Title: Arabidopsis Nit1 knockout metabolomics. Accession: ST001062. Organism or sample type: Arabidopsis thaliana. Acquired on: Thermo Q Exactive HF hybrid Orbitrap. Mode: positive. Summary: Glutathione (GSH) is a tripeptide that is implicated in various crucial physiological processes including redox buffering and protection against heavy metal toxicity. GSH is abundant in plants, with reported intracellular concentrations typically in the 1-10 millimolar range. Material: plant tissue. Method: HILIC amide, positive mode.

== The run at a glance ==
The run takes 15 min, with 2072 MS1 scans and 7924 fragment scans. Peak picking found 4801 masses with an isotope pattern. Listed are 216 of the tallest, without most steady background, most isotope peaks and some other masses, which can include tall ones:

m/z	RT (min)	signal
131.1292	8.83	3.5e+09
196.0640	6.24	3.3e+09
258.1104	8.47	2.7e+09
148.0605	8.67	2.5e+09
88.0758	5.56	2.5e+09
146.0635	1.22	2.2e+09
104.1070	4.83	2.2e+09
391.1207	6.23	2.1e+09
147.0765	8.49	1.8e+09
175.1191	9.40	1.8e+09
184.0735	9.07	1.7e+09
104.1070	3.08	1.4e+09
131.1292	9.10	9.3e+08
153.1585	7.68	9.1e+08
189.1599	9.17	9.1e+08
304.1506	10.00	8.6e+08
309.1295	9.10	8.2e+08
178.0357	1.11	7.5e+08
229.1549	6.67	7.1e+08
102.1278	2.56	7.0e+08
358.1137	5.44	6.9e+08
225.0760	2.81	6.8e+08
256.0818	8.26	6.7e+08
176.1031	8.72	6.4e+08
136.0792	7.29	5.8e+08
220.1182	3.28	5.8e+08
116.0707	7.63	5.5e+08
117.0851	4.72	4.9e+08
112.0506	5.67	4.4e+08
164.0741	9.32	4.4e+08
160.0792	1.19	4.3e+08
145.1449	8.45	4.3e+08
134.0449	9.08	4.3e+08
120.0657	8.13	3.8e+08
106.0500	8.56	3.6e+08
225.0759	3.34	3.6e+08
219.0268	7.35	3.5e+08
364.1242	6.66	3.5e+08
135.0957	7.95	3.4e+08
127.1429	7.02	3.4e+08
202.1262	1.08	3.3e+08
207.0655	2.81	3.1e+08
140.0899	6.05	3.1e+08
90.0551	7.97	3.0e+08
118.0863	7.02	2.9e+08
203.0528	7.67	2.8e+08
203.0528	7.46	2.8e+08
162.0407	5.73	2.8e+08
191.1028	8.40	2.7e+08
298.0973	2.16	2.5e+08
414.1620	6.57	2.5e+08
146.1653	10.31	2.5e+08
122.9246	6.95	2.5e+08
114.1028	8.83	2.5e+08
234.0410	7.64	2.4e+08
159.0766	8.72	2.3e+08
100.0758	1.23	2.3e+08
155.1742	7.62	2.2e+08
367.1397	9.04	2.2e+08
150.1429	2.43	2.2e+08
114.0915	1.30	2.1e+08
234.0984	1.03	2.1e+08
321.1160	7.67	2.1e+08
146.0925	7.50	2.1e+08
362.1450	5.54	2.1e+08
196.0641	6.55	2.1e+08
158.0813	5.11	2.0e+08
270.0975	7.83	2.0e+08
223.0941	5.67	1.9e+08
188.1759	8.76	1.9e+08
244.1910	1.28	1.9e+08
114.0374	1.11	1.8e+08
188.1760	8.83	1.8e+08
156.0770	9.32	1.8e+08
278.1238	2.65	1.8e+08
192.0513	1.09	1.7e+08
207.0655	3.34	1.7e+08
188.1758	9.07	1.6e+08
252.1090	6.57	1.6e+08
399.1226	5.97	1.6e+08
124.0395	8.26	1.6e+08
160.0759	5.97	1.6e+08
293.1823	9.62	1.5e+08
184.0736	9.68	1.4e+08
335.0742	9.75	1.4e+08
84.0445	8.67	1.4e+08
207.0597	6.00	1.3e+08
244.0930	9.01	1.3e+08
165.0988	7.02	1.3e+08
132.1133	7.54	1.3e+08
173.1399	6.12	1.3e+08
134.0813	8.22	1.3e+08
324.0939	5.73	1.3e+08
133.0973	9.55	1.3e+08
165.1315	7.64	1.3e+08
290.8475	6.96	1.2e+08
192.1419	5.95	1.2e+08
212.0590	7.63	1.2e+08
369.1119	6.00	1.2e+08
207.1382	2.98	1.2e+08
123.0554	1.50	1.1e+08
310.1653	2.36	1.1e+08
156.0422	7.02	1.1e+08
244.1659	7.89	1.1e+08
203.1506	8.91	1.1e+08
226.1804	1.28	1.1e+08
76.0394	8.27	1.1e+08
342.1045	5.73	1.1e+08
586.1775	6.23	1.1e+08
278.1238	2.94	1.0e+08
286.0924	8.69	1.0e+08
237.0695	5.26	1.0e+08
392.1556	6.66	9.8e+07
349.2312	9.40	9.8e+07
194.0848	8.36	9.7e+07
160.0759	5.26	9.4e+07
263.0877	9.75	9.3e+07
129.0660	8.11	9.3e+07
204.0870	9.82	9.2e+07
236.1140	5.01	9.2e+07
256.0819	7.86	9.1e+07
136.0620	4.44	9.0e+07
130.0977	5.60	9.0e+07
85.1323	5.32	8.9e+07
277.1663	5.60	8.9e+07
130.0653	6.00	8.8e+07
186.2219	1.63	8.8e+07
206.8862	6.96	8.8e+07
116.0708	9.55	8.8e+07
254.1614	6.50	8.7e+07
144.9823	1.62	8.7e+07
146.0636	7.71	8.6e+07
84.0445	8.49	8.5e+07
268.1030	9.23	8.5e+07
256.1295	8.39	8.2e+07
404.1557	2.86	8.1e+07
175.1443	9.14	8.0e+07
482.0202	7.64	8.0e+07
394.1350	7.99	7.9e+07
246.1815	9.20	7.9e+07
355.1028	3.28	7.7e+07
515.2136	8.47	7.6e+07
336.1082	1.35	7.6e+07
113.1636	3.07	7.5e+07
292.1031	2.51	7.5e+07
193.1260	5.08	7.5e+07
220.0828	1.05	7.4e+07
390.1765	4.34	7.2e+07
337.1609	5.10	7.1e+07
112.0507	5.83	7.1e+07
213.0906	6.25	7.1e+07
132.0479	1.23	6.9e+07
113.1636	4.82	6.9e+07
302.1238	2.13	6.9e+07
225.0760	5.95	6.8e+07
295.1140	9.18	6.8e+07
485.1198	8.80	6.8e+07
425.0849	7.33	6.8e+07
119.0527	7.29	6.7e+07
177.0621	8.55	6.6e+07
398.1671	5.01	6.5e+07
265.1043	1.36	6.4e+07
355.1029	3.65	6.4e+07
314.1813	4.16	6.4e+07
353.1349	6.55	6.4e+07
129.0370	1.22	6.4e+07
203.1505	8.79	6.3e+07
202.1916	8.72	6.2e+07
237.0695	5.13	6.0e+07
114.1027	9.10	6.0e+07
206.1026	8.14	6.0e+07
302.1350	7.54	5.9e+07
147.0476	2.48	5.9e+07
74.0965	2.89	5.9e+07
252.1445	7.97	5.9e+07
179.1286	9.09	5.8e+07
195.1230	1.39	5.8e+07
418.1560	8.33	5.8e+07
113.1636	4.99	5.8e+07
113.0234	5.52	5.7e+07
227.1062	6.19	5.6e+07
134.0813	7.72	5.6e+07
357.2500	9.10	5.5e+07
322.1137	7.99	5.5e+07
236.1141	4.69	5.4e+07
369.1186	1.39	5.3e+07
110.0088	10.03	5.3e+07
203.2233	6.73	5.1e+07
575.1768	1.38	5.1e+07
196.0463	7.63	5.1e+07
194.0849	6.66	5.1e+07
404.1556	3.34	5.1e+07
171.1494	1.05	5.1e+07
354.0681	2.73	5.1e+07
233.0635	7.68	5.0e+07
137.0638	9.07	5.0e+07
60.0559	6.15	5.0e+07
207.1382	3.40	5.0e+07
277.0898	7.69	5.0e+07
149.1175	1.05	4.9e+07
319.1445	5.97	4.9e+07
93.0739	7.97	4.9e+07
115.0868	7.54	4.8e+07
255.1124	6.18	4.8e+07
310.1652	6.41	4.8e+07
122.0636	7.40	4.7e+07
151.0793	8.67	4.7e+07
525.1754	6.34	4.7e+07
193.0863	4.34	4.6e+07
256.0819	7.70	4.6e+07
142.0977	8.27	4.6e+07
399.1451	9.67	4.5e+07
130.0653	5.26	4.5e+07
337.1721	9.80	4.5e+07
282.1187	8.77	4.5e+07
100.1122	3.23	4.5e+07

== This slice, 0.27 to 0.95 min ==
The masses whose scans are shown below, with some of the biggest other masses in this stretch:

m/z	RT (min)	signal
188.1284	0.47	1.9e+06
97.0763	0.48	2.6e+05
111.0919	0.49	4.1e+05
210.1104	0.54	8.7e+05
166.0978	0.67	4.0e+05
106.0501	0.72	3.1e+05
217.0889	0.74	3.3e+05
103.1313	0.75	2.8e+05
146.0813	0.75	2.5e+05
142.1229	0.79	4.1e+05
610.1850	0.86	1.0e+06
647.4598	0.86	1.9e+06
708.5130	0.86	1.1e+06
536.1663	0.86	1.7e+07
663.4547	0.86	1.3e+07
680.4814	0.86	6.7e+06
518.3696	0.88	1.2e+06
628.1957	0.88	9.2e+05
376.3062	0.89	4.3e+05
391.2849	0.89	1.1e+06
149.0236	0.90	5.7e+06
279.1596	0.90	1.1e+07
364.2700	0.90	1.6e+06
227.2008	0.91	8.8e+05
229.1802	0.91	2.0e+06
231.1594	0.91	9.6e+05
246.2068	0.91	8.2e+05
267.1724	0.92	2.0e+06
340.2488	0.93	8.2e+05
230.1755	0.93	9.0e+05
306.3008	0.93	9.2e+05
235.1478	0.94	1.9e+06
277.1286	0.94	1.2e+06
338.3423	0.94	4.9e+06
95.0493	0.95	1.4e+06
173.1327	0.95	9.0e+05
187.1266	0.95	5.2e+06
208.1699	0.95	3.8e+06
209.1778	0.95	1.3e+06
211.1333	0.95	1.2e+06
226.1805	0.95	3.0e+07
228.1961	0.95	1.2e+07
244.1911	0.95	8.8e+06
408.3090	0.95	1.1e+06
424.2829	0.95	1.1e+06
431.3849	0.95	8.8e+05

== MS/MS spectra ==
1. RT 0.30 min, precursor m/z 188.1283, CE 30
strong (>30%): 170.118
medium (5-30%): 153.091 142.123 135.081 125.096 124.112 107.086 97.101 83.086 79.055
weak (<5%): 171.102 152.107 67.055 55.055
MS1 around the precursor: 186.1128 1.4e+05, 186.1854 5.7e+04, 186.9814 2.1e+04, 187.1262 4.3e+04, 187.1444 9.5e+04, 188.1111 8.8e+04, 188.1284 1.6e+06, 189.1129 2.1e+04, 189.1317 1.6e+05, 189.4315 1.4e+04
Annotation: Likely formula C9H17NO3 ([M+H]+, ion C9H18NO3+). (p = 0.98).
Chance of each structure for C9H17NO3 [M+H]+:
  9-amino-9-oxononanoic acid, NC(=O)CCCCCCCC(=O)O: 0.35
  8-amino-7-oxononanoic acid, CC(N)C(=O)CCCCCC(=O)O: 0.07
  8-amino-2-methyl-8-oxooctanoic acid, CC(CCCCCC(N)=O)C(=O)O: 0.05
  other: 0.53
Peaks:
  m/z 170.118 C9H16NO2+ (loss of H2O)
  m/z 153.091 C9H13O2+ (loss of H2O + NH3)
  m/z 152.107 C9H14NO+ (loss of 2 H2O)
  m/z 142.123 C8H16NO+ (loss of CH2O2)
  m/z 135.081 C9H11O+ (loss of 2 H2O + NH3)
  m/z 125.096 C8H13O+ (loss of CH5NO2)
  m/z 124.112 C8H14N+ (loss of CH2O2 + H2O)
  m/z 107.086 C8H11+
  m/z 97.101 C7H13+ (loss of C2H5NO3)
  m/z 83.086 C6H11+
  m/z 79.055 C6H7+

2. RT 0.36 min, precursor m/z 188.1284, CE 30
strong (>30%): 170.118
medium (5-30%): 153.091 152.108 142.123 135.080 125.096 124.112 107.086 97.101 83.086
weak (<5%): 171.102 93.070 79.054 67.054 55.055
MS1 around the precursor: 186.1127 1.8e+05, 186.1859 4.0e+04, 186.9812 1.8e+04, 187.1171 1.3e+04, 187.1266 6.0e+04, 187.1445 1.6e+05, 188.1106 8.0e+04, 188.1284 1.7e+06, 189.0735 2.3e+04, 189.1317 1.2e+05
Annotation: Level 3: related to the [M+H]+ ion of Azelaic acid, O=C(O)CCCCCCCC(=O)O, with +HN -O (-0.9840 Da). 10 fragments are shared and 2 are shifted. That gives C9H17NO3 ([M+H]+). Likely change: O replaced by NH (such as acid to amide). The scaffold is a hypothesis.
Peaks:
  m/z 171.102 C9H15O3+ (loss of NH3)
  m/z 170.118 C9H16NO2+ (loss of H2O)
  m/z 153.091 C9H13O2+ (loss of H2O + NH3)
  m/z 152.108 C9H14NO+ (loss of 2 H2O)
  m/z 142.123 C8H16NO+ (loss of CH2O2)
  m/z 135.080 C9H11O+ (loss of 2 H2O + NH3)
  m/z 125.096 C8H13O+ (loss of CH5NO2)
  m/z 124.112 C8H14N+ (loss of CH2O2 + H2O)
  m/z 107.086 C8H11+
  m/z 97.101 C7H13+ (loss of C2H5NO3)
  m/z 93.070 C7H9+
  m/z 83.086 C6H11+
  m/z 79.054 C6H7+
  m/z 67.054 C5H7+
  m/z 55.055 C4H7+

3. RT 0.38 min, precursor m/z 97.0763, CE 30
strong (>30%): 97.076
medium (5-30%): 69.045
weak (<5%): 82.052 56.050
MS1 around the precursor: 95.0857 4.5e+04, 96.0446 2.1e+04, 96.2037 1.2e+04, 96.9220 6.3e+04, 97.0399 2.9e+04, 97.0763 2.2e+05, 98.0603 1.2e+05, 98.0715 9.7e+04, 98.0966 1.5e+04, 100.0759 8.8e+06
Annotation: The ion is C5H9N2+. (p = 1.00).
Chance of each structure:
  2-ethyl-1H-imidazole, CCc1ncc[nH]1 as [M+H]+: 0.25
  1,3-dimethylimidazolium, Cn1cc[n+](C)c1 as [M]+: 0.06
  other: 0.69
Peaks:
  m/z 97.076 C5H9N2+ precursor
  m/z 69.045 C3H5N2+ (loss of C2H4)
  m/z 56.050 C3H6N+ (loss of C2H3N)

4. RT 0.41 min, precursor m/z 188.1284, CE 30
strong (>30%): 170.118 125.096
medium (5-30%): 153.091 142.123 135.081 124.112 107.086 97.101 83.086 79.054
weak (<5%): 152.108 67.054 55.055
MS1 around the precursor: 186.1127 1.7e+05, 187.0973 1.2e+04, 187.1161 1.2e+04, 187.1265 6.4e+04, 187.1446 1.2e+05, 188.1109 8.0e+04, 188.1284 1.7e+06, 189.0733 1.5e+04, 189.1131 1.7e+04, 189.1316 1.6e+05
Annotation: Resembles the [M+H]+ spectrum of Azelaic acid (O=C(O)CCCCCCCC(=O)O, m/z 189.1121); the precursor differs by +HN -O. 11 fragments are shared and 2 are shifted. So [M+H]+ of C9H17NO3. Suggests O replaced by NH (such as acid to amide). Treat the relationship as a lead only.
Peaks:
  m/z 170.118 C9H16NO2+ (loss of H2O)
  m/z 153.091 C9H13O2+ (loss of H2O + NH3)
  m/z 152.108 C9H14NO+ (loss of 2 H2O)
  m/z 142.123 C8H16NO+ (loss of CH2O2)
  m/z 135.081 C9H11O+ (loss of 2 H2O + NH3)
  m/z 125.096 C8H13O+ (loss of CH5NO2)
  m/z 124.112 C8H14N+ (loss of CH2O2 + H2O)
  m/z 107.086 C8H11+
  m/z 97.101 C7H13+ (loss of C2H5NO3)
  m/z 83.086 C6H11+
  m/z 79.054 C6H7+
  m/z 67.054 C5H7+
  m/z 55.055 C4H7+

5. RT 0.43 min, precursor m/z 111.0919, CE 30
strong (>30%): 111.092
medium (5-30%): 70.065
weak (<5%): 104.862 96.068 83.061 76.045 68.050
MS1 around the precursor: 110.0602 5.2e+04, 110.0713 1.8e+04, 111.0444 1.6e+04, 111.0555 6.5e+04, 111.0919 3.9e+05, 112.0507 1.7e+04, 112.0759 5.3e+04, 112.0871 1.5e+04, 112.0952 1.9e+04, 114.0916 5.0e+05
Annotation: The ion is C6H11N2+. (p = 1.00).
Peaks:
  m/z 111.092 C6H11N2+ precursor
  m/z 83.061 C4H7N2+ (loss of C2H4)
  m/z 70.065 C4H8N+ (loss of C2H3N)
  m/z 68.050 C4H6N+ (loss of C2H5N)

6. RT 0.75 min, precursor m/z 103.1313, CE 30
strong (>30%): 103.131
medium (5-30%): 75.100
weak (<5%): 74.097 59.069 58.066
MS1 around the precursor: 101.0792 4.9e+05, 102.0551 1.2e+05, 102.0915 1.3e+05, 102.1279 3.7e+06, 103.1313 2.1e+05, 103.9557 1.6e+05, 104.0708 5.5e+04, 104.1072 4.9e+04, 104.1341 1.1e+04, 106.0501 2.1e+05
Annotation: The ion is C6H16N+. The selected precursor is its M+1 isotope peak.

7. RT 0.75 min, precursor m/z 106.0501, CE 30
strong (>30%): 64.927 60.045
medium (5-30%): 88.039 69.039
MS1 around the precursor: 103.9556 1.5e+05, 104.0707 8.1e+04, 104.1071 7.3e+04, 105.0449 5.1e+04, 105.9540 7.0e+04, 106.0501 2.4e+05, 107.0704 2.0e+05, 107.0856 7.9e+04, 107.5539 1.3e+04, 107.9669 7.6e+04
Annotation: Likely formula C3H7NO3 ([M+H]+, ion C3H8NO3+). (p = 0.96).
Chance of each structure for C3H7NO3 [M+H]+:
  SERINE, NC(CO)C(=O)O: 0.40
  other: 0.60
Peaks:
  m/z 88.039 C3H6NO2+ (loss of H2O)
  m/z 60.045 C2H6NO+ (loss of CH2O2)

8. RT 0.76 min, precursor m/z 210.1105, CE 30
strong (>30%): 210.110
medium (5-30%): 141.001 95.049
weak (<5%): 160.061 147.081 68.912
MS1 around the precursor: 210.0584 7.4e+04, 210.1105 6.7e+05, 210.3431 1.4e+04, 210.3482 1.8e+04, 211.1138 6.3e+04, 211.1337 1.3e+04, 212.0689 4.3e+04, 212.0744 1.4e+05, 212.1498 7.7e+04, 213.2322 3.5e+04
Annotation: The ion is C9H17NNaO3+. Another ion of the same compound would help confirm this.

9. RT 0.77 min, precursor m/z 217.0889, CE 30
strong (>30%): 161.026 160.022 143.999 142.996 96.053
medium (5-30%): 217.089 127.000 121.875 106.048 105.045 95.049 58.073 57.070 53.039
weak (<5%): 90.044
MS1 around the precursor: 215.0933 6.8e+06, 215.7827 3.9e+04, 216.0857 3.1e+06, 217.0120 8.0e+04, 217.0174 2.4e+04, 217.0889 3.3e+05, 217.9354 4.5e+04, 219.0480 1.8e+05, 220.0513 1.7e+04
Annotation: Reads as magnesium adduct ion (MgC4H16N3O4Na+). (p = 0.55)

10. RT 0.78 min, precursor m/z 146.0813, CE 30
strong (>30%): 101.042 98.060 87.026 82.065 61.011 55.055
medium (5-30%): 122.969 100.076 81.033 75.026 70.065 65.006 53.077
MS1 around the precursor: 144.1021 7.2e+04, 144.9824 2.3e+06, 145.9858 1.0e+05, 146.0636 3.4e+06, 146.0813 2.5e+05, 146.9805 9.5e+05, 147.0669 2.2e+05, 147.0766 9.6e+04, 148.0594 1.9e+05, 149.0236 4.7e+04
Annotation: The ion is C6H12NO3+. The spectrum may be mixed.

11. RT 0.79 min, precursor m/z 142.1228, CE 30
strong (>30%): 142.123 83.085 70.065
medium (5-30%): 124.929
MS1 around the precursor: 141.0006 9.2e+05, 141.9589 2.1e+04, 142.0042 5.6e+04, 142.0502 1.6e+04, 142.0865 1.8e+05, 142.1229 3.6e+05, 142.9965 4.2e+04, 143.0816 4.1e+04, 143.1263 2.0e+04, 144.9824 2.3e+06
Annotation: Likely formula C8H15NO ([M+H]+, ion C8H16NO+). (p = 0.72).
Peaks:
  m/z 142.123 C8H16NO+ precursor
  m/z 83.085 C6H11+ (loss of C2H5NO)
  m/z 70.065 C4H8N+ (loss of C4H8O)

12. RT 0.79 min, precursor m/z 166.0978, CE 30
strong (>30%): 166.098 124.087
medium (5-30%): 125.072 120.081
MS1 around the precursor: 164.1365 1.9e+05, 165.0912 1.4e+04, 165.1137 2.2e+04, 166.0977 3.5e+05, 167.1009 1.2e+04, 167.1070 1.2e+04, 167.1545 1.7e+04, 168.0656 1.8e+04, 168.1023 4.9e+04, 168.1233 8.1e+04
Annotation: Likely formula C8H11N3O ([M+H]+, ion C8H12N3O+). (p = 0.86).
Peaks:
  m/z 166.098 C8H12N3O+ precursor
  m/z 125.072 C6H9N2O+ (loss of C2H3N)
  m/z 124.087 C6H10N3+ (loss of C2H2O)

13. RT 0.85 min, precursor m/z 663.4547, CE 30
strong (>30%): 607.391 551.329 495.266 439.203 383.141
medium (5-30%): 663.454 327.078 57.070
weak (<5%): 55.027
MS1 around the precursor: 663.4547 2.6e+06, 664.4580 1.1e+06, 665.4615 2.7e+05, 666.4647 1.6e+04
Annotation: The ion is C42H64O4P+. (p = 0.99).
Peaks:
  m/z 663.454 C42H64O4P+ precursor
  m/z 607.391 C38H56O4P+ (loss of C4H8)
  m/z 551.329 C34H48O4P+
  m/z 495.266 C30H40O4P+
  m/z 439.203 C26H32O4P+
  m/z 383.141 C22H24O4P+
  m/z 327.078 C18H16O4P+
  m/z 57.070 C4H9+

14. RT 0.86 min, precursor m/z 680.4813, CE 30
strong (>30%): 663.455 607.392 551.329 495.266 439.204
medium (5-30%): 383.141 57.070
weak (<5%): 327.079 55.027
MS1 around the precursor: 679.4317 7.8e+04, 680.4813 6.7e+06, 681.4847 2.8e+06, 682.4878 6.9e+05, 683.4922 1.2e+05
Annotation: [M+NH4]+ of C42H63O4P, probably Tris(2,4-di-tert-butylphenyl)phosphate, CC(C)(C)c1ccc(OP(=O)(Oc2ccc(C(C)(C)C)cc2C(C)(C)C)Oc2ccc(C(C)(C)C)cc2C(C)(C)C)c(C(C)(C)C)c1. (p = 0.84).
Chance of each structure for C42H63O4P [M+NH4]+:
  Tris(2,4-di-tert-butylphenyl)phosphate, CC(C)(C)c1ccc(OP(=O)(Oc2ccc(C(C)(C)C)cc2C(C)(C)C)Oc2ccc(C(C)(C)C)cc2C(C)(C)C)c(C(C)(C)C)c1: 0.84
  other: 0.16
Peaks:
  m/z 663.455 C42H64O4P+ (loss of NH3)
  m/z 607.392 C38H56O4P+ (loss of C4H11N)
  m/z 551.329 C34H48O4P+
  m/z 495.266 C30H40O4P+
  m/z 439.204 C26H32O4P+
  m/z 383.141 C22H24O4P+
  m/z 327.079 C18H16O4P+
  m/z 57.070 C4H9+ (*C(C)(C)C)

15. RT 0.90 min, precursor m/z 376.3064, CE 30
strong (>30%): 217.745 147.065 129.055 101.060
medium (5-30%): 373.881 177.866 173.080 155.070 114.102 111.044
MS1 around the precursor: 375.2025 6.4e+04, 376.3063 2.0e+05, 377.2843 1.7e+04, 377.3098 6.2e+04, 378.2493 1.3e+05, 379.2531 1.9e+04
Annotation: Likely formula C20H38O5 ([M+NH4]+, ion C20H42NO5+). (p = 0.92).
Chance of each structure for C20H38O5 [M+NH4]+:
  1-O-(2-butoxyethyl) 6-O-(2-ethylhexyl) hexanedioate, CCCCOCCOC(=O)CCCCC(=O)OCC(CC)CCCC: 0.34
  6-O-(2-butoxyethyl) 1-O-octyl hexanedioate, CCCCCCCCOC(=O)CCCCC(=O)OCCOCCCC: 0.25
  other: 0.41
Peaks:
  m/z 173.080 C8H13O4+
  m/z 155.070 C8H11O3+
  m/z 147.065 C6H11O4+
  m/z 129.055 C6H9O3+
  m/z 111.044 C6H7O2+
  m/z 101.060 C5H9O2+

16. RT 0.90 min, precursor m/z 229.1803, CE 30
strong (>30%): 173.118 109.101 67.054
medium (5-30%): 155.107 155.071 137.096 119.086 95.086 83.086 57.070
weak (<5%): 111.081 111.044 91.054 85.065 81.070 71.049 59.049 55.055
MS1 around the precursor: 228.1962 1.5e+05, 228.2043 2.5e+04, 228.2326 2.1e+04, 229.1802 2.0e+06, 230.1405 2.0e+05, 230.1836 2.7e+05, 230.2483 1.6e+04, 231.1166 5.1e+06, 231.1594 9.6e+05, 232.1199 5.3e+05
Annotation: The ion is C13H25O3+. (p = 1.00).
Peaks:
  m/z 173.118 C9H17O3+ (loss of C4H8)
  m/z 155.107 C9H15O2+ (loss of C4H10O)
  m/z 119.086 C9H11+
  m/z 109.101 C8H13+
  m/z 95.086 C7H11+
  m/z 83.086 C6H11+
  m/z 67.054 C5H7+
  m/z 59.049 C3H7O+
  m/z 57.070 C4H9+

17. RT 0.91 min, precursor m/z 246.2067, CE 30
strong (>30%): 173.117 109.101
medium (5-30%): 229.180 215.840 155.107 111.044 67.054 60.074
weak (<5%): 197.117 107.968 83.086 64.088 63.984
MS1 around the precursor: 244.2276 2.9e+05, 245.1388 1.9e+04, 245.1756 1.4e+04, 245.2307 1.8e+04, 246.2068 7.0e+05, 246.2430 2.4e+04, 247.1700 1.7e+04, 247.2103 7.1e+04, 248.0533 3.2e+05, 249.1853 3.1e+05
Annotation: The ion is C13H28NO3+. (p = 1.00).
Peaks:
  m/z 229.180 C13H25O3+ (loss of NH3)
  m/z 173.117 C9H17O3+ (loss of C4H11N)
  m/z 111.044 C6H7O2+
  m/z 109.101 C8H13+
  m/z 67.054 C5H7+

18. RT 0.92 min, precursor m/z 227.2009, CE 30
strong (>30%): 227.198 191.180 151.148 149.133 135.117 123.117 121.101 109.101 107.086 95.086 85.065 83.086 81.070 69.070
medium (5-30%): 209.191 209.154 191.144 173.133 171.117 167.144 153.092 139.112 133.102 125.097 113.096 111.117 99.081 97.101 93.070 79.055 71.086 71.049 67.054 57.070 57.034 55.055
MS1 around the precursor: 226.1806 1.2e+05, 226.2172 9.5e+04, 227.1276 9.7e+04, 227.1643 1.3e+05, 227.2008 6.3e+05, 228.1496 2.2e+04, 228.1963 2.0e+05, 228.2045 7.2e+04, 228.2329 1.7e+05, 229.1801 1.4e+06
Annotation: Likely formula C14H26O2 ([M+H]+, ion C14H27O2+). (p = 0.95).
Peaks:
  m/z 209.191 C14H25O+ (loss of H2O)
  m/z 191.180 C14H23+ (loss of 2 H2O)
  m/z 167.144 C11H19O+ (loss of C3H8O)
  m/z 151.148 C11H19+ (loss of C3H8O2)
  m/z 149.133 C11H17+
  m/z 139.112 C9H15O+ (loss of C5H12O)
  m/z 125.097 C8H13O+
  m/z 123.117 C9H15+
  m/z 121.101 C9H13+
  m/z 113.096 C7H13O+
  m/z 111.117 C8H15+
  m/z 109.101 C8H13+
  m/z 107.086 C8H11+
  m/z 99.081 C6H11O+
  m/z 97.101 C7H13+
  m/z 95.086 C7H11+
  m/z 93.070 C7H9+
  m/z 85.065 C5H9O+
  m/z 83.086 C6H11+
  m/z 81.070 C6H9+
  m/z 79.055 C6H7+
  m/z 71.086 C5H11+
  m/z 71.049 C4H7O+
  m/z 69.070 C5H9+
  m/z 67.054 C5H7+
  m/z 57.070 C4H9+
  m/z 57.034 C3H5O+
  m/z 55.055 C4H7+

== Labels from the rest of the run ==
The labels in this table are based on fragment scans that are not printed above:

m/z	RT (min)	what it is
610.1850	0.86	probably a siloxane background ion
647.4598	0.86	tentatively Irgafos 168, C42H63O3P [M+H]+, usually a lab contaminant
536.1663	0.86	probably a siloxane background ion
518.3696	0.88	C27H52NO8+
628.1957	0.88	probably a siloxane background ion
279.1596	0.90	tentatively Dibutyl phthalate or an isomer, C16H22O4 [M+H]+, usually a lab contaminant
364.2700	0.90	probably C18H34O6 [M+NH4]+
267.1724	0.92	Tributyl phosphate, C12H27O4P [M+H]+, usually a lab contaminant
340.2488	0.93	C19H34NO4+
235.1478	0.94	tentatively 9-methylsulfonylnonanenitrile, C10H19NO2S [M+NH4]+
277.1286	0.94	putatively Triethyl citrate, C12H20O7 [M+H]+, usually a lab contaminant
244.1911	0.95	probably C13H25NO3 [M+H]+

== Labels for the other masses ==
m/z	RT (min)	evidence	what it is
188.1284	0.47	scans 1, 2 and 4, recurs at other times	probably C9H17NO3 [M+H]+ (perhaps background, or a peak's tail)
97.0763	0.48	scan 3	C5H9N2+
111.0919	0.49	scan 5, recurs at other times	C6H11N2+ (perhaps background, or a peak's tail)
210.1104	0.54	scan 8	probably C9H17NNaO3+
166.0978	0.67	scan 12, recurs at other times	probably C8H11N3O [M+H]+ (perhaps background, or a peak's tail)
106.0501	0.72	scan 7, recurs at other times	probably C3H7NO3 [M+H]+ (perhaps background, or a peak's tail)
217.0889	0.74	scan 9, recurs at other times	probably a magnesium adduct ion (perhaps background, or a peak's tail)
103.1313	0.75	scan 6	perhaps an isotope peak of C6H16N+
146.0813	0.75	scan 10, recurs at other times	probably C6H12NO3+ (the spectrum may be mixed) (perhaps background, or a peak's tail)
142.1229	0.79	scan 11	probably C8H15NO [M+H]+
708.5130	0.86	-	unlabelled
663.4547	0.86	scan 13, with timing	probably [M+H]+ of the molecule that gives 680.4814 (likely Tris(2,4-di-tert-butylphenyl)phosphate), usually a lab contaminant
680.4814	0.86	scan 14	likely Tris(2,4-di-tert-butylphenyl)phosphate, C42H63O4P [M+NH4]+, usually a lab contaminant
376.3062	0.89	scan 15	probably C20H38O5 [M+NH4]+
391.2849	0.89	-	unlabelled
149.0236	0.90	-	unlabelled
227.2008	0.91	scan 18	probably C14H26O2 [M+H]+
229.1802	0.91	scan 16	C13H25O3+
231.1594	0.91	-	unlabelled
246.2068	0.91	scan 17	C13H28NO3+
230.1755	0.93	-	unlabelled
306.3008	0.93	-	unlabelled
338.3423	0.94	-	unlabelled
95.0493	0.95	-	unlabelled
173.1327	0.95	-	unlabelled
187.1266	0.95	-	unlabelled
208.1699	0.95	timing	probably [M+H-2H2O]+ of the molecule that gives 244.1911 (C13H25NO3)
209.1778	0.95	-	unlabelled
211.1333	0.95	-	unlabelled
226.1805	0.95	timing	probably [M+H-H2O]+ of the molecule that gives 244.1911 (C13H25NO3)
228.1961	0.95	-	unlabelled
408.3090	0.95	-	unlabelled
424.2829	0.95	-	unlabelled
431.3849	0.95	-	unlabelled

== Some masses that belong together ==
- At 0.86 min, 2 masses probably come from one molecule, likely Tris(2,4-di-tert-butylphenyl)phosphate (C42H63O4P), usually a lab contaminant: 680.4814 [M+NH4]+ and 663.4547 [M+H]+.
- At 0.95 min, 3 masses probably come from one molecule, C13H25NO3: 244.1911 [M+H]+, 226.1805 [M+H-H2O]+ and 208.1699 [M+H-2H2O]+.